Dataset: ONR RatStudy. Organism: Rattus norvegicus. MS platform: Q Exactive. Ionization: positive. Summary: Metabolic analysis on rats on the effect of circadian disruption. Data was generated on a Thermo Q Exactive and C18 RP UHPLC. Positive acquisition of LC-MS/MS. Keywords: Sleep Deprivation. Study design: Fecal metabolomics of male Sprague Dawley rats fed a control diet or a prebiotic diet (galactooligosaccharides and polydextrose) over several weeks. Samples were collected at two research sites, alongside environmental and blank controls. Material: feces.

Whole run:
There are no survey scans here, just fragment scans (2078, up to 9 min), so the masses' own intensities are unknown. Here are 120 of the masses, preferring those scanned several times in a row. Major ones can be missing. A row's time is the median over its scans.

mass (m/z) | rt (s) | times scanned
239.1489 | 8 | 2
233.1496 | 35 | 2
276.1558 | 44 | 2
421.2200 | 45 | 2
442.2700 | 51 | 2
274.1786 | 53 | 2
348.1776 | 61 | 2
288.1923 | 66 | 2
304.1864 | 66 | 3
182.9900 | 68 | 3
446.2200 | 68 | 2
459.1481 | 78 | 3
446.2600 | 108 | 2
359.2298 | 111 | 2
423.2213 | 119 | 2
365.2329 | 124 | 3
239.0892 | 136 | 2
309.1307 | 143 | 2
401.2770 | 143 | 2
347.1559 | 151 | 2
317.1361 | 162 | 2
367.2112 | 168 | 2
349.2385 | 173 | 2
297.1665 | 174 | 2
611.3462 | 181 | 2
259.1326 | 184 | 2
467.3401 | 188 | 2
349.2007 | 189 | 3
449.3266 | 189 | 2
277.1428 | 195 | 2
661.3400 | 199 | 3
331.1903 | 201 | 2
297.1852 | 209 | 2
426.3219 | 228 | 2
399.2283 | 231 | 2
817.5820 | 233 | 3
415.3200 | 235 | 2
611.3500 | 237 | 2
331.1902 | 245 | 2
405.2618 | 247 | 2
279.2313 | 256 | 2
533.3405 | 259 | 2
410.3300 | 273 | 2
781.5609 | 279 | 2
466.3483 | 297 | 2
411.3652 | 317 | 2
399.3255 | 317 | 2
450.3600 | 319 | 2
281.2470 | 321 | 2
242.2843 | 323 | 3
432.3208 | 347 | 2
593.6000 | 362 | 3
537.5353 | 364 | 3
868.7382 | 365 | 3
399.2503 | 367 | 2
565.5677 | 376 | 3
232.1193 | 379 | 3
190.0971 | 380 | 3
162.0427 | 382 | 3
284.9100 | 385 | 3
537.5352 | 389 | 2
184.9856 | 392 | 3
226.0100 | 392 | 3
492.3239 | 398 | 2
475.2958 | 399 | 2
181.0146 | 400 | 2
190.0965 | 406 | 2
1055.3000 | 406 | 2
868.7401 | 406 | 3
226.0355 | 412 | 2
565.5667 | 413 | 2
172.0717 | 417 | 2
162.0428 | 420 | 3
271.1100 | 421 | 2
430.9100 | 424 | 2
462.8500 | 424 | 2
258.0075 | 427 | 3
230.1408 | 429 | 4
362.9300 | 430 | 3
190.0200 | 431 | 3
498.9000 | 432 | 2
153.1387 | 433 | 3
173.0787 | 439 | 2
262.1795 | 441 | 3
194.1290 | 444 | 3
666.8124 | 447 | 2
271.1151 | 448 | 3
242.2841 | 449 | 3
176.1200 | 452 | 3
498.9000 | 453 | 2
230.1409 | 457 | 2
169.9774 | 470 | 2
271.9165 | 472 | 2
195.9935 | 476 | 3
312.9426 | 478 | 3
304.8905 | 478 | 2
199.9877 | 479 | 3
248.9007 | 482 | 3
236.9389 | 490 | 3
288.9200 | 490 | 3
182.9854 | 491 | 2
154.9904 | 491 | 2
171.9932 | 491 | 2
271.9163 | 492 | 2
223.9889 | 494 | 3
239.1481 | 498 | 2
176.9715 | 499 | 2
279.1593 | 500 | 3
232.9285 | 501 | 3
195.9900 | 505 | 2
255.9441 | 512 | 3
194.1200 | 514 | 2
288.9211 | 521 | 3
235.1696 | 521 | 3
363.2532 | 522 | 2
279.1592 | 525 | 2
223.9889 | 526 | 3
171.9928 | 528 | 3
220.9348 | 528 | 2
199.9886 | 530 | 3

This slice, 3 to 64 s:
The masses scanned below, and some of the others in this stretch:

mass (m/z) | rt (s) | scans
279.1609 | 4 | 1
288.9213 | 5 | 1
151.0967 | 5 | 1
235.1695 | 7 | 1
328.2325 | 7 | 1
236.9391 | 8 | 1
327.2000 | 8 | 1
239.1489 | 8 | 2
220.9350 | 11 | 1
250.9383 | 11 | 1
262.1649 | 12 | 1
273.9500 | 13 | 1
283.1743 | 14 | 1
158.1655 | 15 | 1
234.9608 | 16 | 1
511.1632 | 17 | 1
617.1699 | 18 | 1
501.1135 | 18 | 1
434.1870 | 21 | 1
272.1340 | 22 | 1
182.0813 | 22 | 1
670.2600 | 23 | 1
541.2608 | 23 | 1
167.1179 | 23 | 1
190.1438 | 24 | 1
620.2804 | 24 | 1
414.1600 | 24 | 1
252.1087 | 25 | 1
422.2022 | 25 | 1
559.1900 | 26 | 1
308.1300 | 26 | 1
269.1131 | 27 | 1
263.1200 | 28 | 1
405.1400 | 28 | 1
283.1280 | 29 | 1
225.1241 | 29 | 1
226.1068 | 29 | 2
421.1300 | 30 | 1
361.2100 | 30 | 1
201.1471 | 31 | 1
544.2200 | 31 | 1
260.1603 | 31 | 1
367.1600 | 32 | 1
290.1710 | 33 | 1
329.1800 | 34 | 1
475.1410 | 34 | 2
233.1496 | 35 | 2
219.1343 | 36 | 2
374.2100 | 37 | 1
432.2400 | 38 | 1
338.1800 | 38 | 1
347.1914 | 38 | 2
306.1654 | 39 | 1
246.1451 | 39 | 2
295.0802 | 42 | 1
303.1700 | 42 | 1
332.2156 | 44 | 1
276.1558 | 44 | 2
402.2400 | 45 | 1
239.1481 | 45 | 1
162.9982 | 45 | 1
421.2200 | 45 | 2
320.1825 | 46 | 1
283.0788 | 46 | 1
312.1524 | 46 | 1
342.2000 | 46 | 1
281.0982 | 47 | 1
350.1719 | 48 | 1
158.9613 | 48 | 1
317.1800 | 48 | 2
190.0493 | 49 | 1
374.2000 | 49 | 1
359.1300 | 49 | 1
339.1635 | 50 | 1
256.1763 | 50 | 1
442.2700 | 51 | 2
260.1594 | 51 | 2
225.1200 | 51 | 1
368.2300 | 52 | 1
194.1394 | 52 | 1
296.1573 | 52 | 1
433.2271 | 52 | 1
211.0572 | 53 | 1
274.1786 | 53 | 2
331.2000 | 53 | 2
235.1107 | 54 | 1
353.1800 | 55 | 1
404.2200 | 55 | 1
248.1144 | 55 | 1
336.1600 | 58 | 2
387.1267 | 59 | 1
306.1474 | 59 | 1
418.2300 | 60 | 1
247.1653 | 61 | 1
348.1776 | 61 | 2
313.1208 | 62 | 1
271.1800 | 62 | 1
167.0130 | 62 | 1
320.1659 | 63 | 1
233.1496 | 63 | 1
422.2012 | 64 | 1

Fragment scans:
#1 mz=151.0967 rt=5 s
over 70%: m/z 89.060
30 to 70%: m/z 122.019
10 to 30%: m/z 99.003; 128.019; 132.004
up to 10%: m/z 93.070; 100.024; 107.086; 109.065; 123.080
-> [M+H]+ of C6H14O4, probably Triethylene glycol, OCCOCCOCCO.

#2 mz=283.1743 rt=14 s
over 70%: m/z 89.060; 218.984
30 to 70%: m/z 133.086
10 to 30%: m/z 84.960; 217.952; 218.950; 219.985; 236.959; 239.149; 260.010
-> Small ions: 89.060 C4H9O2+.

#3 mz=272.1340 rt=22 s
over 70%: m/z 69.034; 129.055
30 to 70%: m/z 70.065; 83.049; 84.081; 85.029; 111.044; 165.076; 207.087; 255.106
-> Assigned product ions: 129.055 C6H9O3+, 111.044 C6H7O2+, 69.034 C4H5O+. The ion is C9H22NO8+.

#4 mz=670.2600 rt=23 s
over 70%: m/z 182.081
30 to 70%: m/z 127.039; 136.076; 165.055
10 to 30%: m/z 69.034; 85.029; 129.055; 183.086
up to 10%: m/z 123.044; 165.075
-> Fragment formulas: 182.081 C9H12NO3+, 165.055 C9H9O3+. The ion is C27H44NO18+.

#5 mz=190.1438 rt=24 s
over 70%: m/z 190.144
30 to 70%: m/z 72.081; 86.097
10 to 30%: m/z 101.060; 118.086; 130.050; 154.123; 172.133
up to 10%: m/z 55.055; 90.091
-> Peaks explained: 118.086 C5H12NO2+, 101.060 C5H9O2+, 86.097 C5H12N+, 72.081 C4H10N+. Level 3: related to the [M+H]+ ion of 3-hydroxybutyroyl 5-aminovaleric acid, CC(O)CC(=O)NCCCCC(=O)O, with +H2 -O (-13.9793 Da). Formula C9H19NO3, [M+H]+. Treat the relationship as a lead only.

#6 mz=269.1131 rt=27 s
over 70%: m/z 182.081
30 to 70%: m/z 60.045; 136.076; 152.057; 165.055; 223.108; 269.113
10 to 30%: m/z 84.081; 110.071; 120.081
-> Assigned product ions: 223.108 C11H15N2O3+, 182.081 C9H12NO3+, 165.055 C9H9O3+, 136.076 C8H10NO+, 60.045 C2H6NO+. [M+H]+ of C12H16N2O5. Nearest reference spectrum Ser-Tyr, NC(CO)C(=O)NC(Cc1ccc(O)cc1)C(=O)O; the fit is partial, so an isomer is as likely. Compound class: Organic acids and derivatives / Carboxylic acids and derivatives.

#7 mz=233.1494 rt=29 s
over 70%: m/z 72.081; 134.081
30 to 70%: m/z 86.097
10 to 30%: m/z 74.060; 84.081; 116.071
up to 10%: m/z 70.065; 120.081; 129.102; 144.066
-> Peaks explained: 134.081 C5H12NO3+, 72.081 C4H10N+. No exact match. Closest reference: Valylproline, CC(C)C(N)C(=O)N1CCCC1C(=O)O ([M+H]+ 215.1390), shifted by +18.0106 (+H2O). Ion formula C10H21N2O4+. Treat the relationship as a lead only.

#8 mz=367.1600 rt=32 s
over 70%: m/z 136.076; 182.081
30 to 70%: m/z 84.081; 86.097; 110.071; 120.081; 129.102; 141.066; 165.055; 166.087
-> Assigned product ions: 182.081 C9H12NO3+, 141.066 C6H9N2O2+, 136.076 C8H10NO+, 120.081 C8H10N+, 110.071 C5H8N3+, 86.097 C5H12N+. Ion C16H23N4O6+, likely [M+H]+ of C16H22N4O6; structure open.

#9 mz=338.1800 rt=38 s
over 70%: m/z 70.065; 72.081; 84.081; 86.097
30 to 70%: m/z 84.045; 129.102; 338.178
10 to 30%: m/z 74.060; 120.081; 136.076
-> Small ions: 86.097 C5H12N+, 84.081 C5H10N+, 84.045 C4H6NO+, 72.081 C4H10N+, 70.065 C4H8N+.

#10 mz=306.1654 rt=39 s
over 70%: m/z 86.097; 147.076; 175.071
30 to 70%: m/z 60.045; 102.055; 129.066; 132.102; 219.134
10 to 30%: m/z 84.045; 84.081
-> Assigned ions: 175.071 C6H11N2O4+, 147.076 C5H11N2O3+, 132.102 C6H14NO2+, 86.097 C5H12N+. Ion C12H24N3O6+, likely [M+H]+ of C12H23N3O6; structure open. Likely class: Polypeptides.
Structure candidates for C12H23N3O6 [M+H]+, most likely first:
- Ser-Ser-Leu, CC(C)CC(NC(=O)C(CO)NC(=O)C(N)CO)C(=O)O 49%
- Ser-Ser-Ile, CCC(C)C(NC(=O)C(CO)NC(=O)C(N)CO)C(=O)O 10%
- something else 41%

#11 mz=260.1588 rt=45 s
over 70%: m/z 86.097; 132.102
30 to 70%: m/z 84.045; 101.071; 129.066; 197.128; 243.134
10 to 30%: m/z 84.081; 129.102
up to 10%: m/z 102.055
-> Fragments: 197.128 C10H17N2O2+, 132.102 C6H14NO2+, 86.097 C5H12N+. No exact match. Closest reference: gamma-Glutamylleucine, CC(C)CC(N=C(O)CCC(N)C(=O)O)C(=O)O ([M+H]+ 261.1445), shifted by -0.9840 (+HN -O). Ion C11H22N3O4+, neutral C11H21N3O4. Treat the relationship as a lead only.

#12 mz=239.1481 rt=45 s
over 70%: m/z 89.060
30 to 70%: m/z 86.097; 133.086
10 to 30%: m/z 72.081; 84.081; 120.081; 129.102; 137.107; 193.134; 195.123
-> Small ions: 89.060 C4H9O2+, 86.097 C5H12N+, 84.081 C5H10N+, 72.081 C4H10N+.

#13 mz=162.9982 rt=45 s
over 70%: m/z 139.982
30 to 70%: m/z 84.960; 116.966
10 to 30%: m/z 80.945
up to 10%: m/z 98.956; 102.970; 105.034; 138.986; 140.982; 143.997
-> Reads as inorganic or metal-containing ion. A better scan would help confirm this.

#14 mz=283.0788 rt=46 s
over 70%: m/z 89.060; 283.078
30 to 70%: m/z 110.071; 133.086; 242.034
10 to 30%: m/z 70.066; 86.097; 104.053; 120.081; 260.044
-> Small ions: 120.081 C8H10N+, 89.060 C4H9O2+, 70.066 C4H8N+.

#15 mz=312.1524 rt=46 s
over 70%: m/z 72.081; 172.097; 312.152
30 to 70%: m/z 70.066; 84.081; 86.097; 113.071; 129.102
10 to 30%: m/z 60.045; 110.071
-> Ion C12H23N3NaO5+, likely [M+Na]+ of C12H23N3O5; structure open. This ion alone may not settle the call.

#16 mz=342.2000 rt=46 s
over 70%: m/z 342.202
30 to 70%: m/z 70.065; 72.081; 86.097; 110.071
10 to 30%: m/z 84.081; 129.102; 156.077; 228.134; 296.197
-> Small ions: 86.097 C5H12N+, 84.081 C5H10N+, 72.081 C4H10N+, 70.065 C4H8N+. Formula candidates: C16H28N3O5+ 0.26.

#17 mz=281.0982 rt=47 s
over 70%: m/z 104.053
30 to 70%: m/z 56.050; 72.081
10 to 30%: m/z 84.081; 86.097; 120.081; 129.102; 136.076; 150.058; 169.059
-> Assigned product ions: 104.053 C4H10NS+, 86.097 C5H12N+, 72.081 C4H10N+, 56.050 C3H6N+. [M+H]+ of C10H20N2O3S2; probably H-met-met-oh, CSCCC(N)C(=O)NC(CCSC)C(=O)O or a near isomer. Likely class: Carboxylic acids and derivatives.

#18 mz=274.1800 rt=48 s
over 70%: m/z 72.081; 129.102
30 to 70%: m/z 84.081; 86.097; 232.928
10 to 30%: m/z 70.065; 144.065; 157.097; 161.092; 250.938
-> Small ions: 86.097 C5H12N+, 84.081 C5H10N+, 72.081 C4H10N+, 70.065 C4H8N+.

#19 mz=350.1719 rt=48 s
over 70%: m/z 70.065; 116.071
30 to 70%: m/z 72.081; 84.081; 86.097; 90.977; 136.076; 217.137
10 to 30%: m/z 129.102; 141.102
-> Peaks explained: 116.071 C5H10NO2+, 86.097 C5H12N+, 70.065 C4H8N+. Ion C17H24N3O5+, likely [M+H]+ of C17H23N3O5; structure open.
Structure candidates for C17H23N3O5 [M+H]+, most likely first:
- Ala-Tyr-Pro, CC(N)C(=O)NC(Cc1ccc(O)cc1)C(=O)N1CCCC1C(=O)O 10%
- Tyr-Ala-Pro, CC(NC(=O)C(N)Cc1ccc(O)cc1)C(=O)N1CCCC1C(=O)O 9%
- something else 81%

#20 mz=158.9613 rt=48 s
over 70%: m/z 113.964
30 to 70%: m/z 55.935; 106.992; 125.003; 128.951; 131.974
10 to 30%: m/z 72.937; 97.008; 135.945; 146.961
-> Reads as salt cluster ion.

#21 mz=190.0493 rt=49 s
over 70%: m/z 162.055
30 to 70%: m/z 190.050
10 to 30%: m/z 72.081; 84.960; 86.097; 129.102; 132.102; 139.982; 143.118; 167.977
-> Losses from the precursor: CO to 162.055. [M+H]+ of C10H7NO3; a weak lead is Kynurenic acid, O=C(O)c1cc(=O)c2ccccc2[nH]1 or something close to it.

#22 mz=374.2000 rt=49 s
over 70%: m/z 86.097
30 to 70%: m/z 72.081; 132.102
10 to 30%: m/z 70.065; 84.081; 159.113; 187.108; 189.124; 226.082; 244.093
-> Small ions: 86.097 C5H12N+, 84.081 C5H10N+, 72.081 C4H10N+, 70.065 C4H8N+.

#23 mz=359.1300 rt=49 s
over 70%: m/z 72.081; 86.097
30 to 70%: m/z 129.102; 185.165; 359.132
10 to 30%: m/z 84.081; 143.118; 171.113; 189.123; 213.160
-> Small ions: 86.097 C5H12N+, 84.081 C5H10N+, 72.081 C4H10N+. Formula candidates: C12H27N2O6S2+ 0.08.

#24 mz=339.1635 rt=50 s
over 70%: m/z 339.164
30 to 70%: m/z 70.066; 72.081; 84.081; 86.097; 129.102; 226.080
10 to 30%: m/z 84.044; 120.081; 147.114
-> Peaks explained: 226.080 C7H13N3NaO4+, 86.097 C5H12N+. Best ion formula, uncertain: C13H24N4NaO5+.

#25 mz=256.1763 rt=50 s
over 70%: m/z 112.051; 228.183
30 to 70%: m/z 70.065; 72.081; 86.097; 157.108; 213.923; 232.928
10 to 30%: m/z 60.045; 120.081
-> Losses from the precursor: CO to 228.183. Best ion formula, uncertain: C10H26NO6+. A better scan would help confirm this.

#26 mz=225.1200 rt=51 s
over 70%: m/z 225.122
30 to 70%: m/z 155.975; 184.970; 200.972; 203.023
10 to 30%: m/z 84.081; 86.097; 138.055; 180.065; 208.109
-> Best ion formula, uncertain: C9H18N2NaO3+. This ion alone may not settle the call.

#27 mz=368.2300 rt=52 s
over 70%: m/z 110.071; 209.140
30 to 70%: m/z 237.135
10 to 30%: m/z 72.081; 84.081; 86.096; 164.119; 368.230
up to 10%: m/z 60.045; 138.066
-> Peaks explained: 237.135 C11H17N4O2+, 209.140 C10H17N4O+, 164.119 C9H14N3+, 110.071 C5H8N3+. Ion C17H30N5O4+, likely [M+H]+ of C17H29N5O4; structure open.
Structure candidates for C17H29N5O4 [M+H]+, most likely first:
- CCC(C)C(NC(=O)C(NC(=O)C(N)Cc1cnc[nH]1)C(C)C)C(=O)O 17%
- CC(C)CC(NC(=O)C(NC(=O)C(N)Cc1cnc[nH]1)C(C)C)C(=O)O 6%
- something else 77%

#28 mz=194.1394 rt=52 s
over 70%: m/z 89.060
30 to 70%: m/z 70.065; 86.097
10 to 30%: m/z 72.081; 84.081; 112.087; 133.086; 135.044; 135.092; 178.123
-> The ion is C9H16N5+. A better scan would help confirm this.

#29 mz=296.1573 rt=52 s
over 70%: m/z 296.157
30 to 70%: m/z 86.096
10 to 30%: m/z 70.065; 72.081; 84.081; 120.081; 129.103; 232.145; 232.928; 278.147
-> Losses from the precursor: H2O to 278.147. Small ions: 86.096 C5H12N+, 84.081 C5H10N+, 72.081 C4H10N+, 70.065 C4H8N+.

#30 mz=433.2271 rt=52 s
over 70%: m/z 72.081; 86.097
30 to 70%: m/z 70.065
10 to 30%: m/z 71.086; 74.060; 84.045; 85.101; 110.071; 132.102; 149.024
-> Fragments: 86.097 C5H12N+, 74.060 C3H8NO+, 72.081 C4H10N+, 70.065 C4H8N+. Ion C18H33N4O8+, likely [M+H]+ of C18H32N4O8; structure open.

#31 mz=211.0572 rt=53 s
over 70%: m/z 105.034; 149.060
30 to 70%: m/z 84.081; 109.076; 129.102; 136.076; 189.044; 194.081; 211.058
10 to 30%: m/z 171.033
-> Unknown.

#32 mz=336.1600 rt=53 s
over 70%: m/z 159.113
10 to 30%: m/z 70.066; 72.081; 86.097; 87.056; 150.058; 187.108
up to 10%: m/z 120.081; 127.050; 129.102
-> [M+H]+ of C13H25N3O5S; a weak lead is Ser-Val-Met, CSCCC(NC(=O)C(NC(=O)C(N)CO)C(C)C)C(=O)O or something close to it. Likely class: Carboxylic acids and derivatives.

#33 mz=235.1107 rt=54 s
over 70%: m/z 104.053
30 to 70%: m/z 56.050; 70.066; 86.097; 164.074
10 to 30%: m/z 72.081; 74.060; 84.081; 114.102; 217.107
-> Assigned product ions: 164.074 C6H14NO2S+, 104.053 C4H10NS+, 86.097 C5H12N+, 70.066 C4H8N+. Ion C9H19N2O3S+, likely [M+H]+ of C9H18N2O3S; structure open. Likely class: Carboxylic acids and derivatives.

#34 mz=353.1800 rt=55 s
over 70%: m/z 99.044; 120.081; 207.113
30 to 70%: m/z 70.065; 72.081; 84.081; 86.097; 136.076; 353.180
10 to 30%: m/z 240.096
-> Ion C14H26N4NaO5+, likely [M+Na]+ of C14H26N4O5; structure open. This ion alone may not settle the call.

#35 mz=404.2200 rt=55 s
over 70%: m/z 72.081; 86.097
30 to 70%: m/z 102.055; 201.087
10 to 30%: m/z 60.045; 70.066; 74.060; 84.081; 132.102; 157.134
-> Best ion formula, uncertain: C17H31N4O7+. What was isolated is the M+1 isotope of that ion.

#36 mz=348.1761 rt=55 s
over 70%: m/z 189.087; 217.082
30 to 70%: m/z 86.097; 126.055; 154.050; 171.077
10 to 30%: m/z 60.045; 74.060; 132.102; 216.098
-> Fragments: 217.082 C8H13N2O5+, 189.087 C7H13N2O4+, 154.050 C7H8NO3+, 126.055 C6H8NO2+. Ion C14H26N3O7+, likely [M+H]+ of C14H25N3O7; structure open.
Structure candidates for C14H25N3O7 [M+H]+, most likely first:
- Ser-Glu-Leu, CC(C)CC(NC(=O)C(CCC(=O)O)NC(=O)C(N)CO)C(=O)O 24%
- Ser-Glu-Ile, CCC(C)C(NC(=O)C(CCC(=O)O)NC(=O)C(N)CO)C(=O)O 7%
- something else 69%

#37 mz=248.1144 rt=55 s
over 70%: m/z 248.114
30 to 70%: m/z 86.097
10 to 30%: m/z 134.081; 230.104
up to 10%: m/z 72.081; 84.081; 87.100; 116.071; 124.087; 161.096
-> Losses from the precursor: H2O to 230.104. Fragments: 230.104 C11H12N5O+, 124.087 C6H10N3+, 116.071 C5H10NO2+, 84.081 C5H10N+, 72.081 C4H10N+. Ion C11H14N5O2+, likely [M+H]+ of C11H13N5O2; structure open.

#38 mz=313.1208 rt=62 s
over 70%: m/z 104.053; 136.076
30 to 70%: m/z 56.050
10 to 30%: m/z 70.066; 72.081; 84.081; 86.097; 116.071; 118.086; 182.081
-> Fragments: 136.076 C8H10NO+, 116.071 C5H10NO2+, 104.053 C4H10NS+, 56.050 C3H6N+. Level 3: related to the [M+H]+ ion of H-Met-Phe-OH, CSCCC(N)C(=O)NC(Cc1ccccc1)C(=O)O, with +O (+15.9949 Da). Formula C14H20N2O4S, [M+H]+. The link is tentative.

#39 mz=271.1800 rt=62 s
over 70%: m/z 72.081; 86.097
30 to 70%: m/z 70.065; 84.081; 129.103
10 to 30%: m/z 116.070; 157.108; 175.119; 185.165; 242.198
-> Small ions: 86.097 C5H12N+, 84.081 C5H10N+, 72.081 C4H10N+, 70.065 C4H8N+. Formula candidates: C17H23N2O+ 0.38.

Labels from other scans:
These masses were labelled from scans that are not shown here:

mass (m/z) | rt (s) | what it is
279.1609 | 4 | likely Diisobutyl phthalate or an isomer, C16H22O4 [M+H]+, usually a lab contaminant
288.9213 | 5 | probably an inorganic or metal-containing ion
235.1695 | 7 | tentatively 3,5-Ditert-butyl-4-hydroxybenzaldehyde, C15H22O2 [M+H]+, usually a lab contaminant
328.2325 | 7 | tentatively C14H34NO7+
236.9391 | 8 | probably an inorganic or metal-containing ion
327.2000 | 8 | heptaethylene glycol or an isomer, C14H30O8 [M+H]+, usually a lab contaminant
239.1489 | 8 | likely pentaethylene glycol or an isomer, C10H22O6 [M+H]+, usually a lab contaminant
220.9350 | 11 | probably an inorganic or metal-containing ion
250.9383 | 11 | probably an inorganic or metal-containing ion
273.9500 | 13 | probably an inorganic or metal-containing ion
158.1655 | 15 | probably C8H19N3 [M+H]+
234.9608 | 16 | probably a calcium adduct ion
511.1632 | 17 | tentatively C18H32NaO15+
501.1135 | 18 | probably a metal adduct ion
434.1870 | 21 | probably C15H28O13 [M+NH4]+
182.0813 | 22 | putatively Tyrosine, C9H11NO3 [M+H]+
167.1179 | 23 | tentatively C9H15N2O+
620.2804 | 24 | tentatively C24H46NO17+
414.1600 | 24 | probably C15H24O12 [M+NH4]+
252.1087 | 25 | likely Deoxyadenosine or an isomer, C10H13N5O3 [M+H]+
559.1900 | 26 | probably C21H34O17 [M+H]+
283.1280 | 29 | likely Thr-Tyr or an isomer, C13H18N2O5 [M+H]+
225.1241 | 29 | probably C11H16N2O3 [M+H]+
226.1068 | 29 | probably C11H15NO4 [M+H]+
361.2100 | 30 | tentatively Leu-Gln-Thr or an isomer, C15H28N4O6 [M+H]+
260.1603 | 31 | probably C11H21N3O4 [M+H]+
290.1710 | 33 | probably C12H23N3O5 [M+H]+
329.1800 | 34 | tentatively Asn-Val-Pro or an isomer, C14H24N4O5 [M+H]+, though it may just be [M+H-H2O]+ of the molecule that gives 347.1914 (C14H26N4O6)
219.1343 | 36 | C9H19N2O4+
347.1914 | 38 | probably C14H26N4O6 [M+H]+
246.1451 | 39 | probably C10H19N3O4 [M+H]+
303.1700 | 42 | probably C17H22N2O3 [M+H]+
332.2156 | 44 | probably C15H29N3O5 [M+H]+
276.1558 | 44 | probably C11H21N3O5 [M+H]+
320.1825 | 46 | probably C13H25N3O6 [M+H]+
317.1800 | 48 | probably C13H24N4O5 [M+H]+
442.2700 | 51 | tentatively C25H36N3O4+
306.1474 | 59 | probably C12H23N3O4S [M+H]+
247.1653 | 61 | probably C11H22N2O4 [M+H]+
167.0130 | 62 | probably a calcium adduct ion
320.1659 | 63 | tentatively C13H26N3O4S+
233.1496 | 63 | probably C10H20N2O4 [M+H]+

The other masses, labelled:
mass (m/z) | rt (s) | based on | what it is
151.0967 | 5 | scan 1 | likely Triethylene glycol, C6H14O4 [M+H]+, usually a lab contaminant
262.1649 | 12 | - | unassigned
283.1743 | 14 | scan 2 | unassigned
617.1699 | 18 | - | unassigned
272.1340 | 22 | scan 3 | C9H22NO8+
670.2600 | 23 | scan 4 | C27H44NO18+
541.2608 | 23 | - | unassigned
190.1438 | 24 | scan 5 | probably C9H19NO3 [M+H]+
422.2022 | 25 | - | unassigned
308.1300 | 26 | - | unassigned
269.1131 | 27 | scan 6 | tentatively Ser-Tyr or an isomer, C12H16N2O5 [M+H]+
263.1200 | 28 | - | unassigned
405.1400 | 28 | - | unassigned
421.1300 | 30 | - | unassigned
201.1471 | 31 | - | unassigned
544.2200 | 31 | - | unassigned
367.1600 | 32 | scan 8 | probably C16H22N4O6 [M+H]+
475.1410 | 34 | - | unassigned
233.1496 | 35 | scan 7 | C10H21N2O4+
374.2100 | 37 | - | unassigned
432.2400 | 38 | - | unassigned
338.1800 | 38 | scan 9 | unassigned
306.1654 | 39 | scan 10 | probably C12H23N3O6 [M+H]+
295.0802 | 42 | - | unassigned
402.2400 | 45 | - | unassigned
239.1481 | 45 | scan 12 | unassigned
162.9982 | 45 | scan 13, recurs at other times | probably an inorganic or metal-containing ion (perhaps background, or a peak's tail)
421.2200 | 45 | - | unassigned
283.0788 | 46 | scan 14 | unassigned
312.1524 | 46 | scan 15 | probably C12H23N3O5 [M+Na]+
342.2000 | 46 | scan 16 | unassigned
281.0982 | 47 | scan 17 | likely H-met-met-oh or an isomer, C10H20N2O3S2 [M+H]+
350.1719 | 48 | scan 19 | probably C17H23N3O5 [M+H]+
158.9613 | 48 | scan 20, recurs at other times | probably a salt cluster ion (perhaps background, or a peak's tail)
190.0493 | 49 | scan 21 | tentatively Kynurenic acid or an isomer, C10H7NO3 [M+H]+
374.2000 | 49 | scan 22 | unassigned
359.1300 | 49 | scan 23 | unassigned
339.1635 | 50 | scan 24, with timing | probably [M+Na]+ of the molecule that gives 317.1800 (C13H24N4O5)
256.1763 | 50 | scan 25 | tentatively C10H26NO6+
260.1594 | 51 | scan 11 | probably C11H21N3O4 [M+H]+
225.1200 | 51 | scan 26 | tentatively C9H18N2NaO3+
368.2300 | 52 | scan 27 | probably C17H29N5O4 [M+H]+
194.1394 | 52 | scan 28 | probably C9H16N5+
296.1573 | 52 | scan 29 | unassigned
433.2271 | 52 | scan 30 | probably C18H32N4O8 [M+H]+
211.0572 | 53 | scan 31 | unassigned
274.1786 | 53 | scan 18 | unassigned
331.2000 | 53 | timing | probably [M+H]+ of the molecule that gives 353.1800 (C14H26N4O5)
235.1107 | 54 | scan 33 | probably C9H18N2O3S [M+H]+
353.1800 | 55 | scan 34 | probably C14H26N4O5 [M+Na]+
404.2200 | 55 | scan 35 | perhaps an isotope peak of C17H31N4O7+
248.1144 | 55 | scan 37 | probably C11H13N5O2 [M+H]+
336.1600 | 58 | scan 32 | tentatively Ser-Val-Met or an isomer, C13H25N3O5S [M+H]+
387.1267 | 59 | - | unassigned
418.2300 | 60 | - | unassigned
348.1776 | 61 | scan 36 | probably C14H25N3O7 [M+H]+
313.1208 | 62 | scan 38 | probably C14H20N2O4S [M+H]+
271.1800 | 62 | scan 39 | unassigned
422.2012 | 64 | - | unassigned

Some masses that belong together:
- At 48 s, 2 masses probably come from one molecule, C13H24N4O5: 317.1800 [M+H]+ and 339.1635 [M+Na]+.
- At 55 s, 2 masses probably come from one molecule, C14H26N4O5: 353.1800 [M+Na]+ and 331.2000 [M+H]+.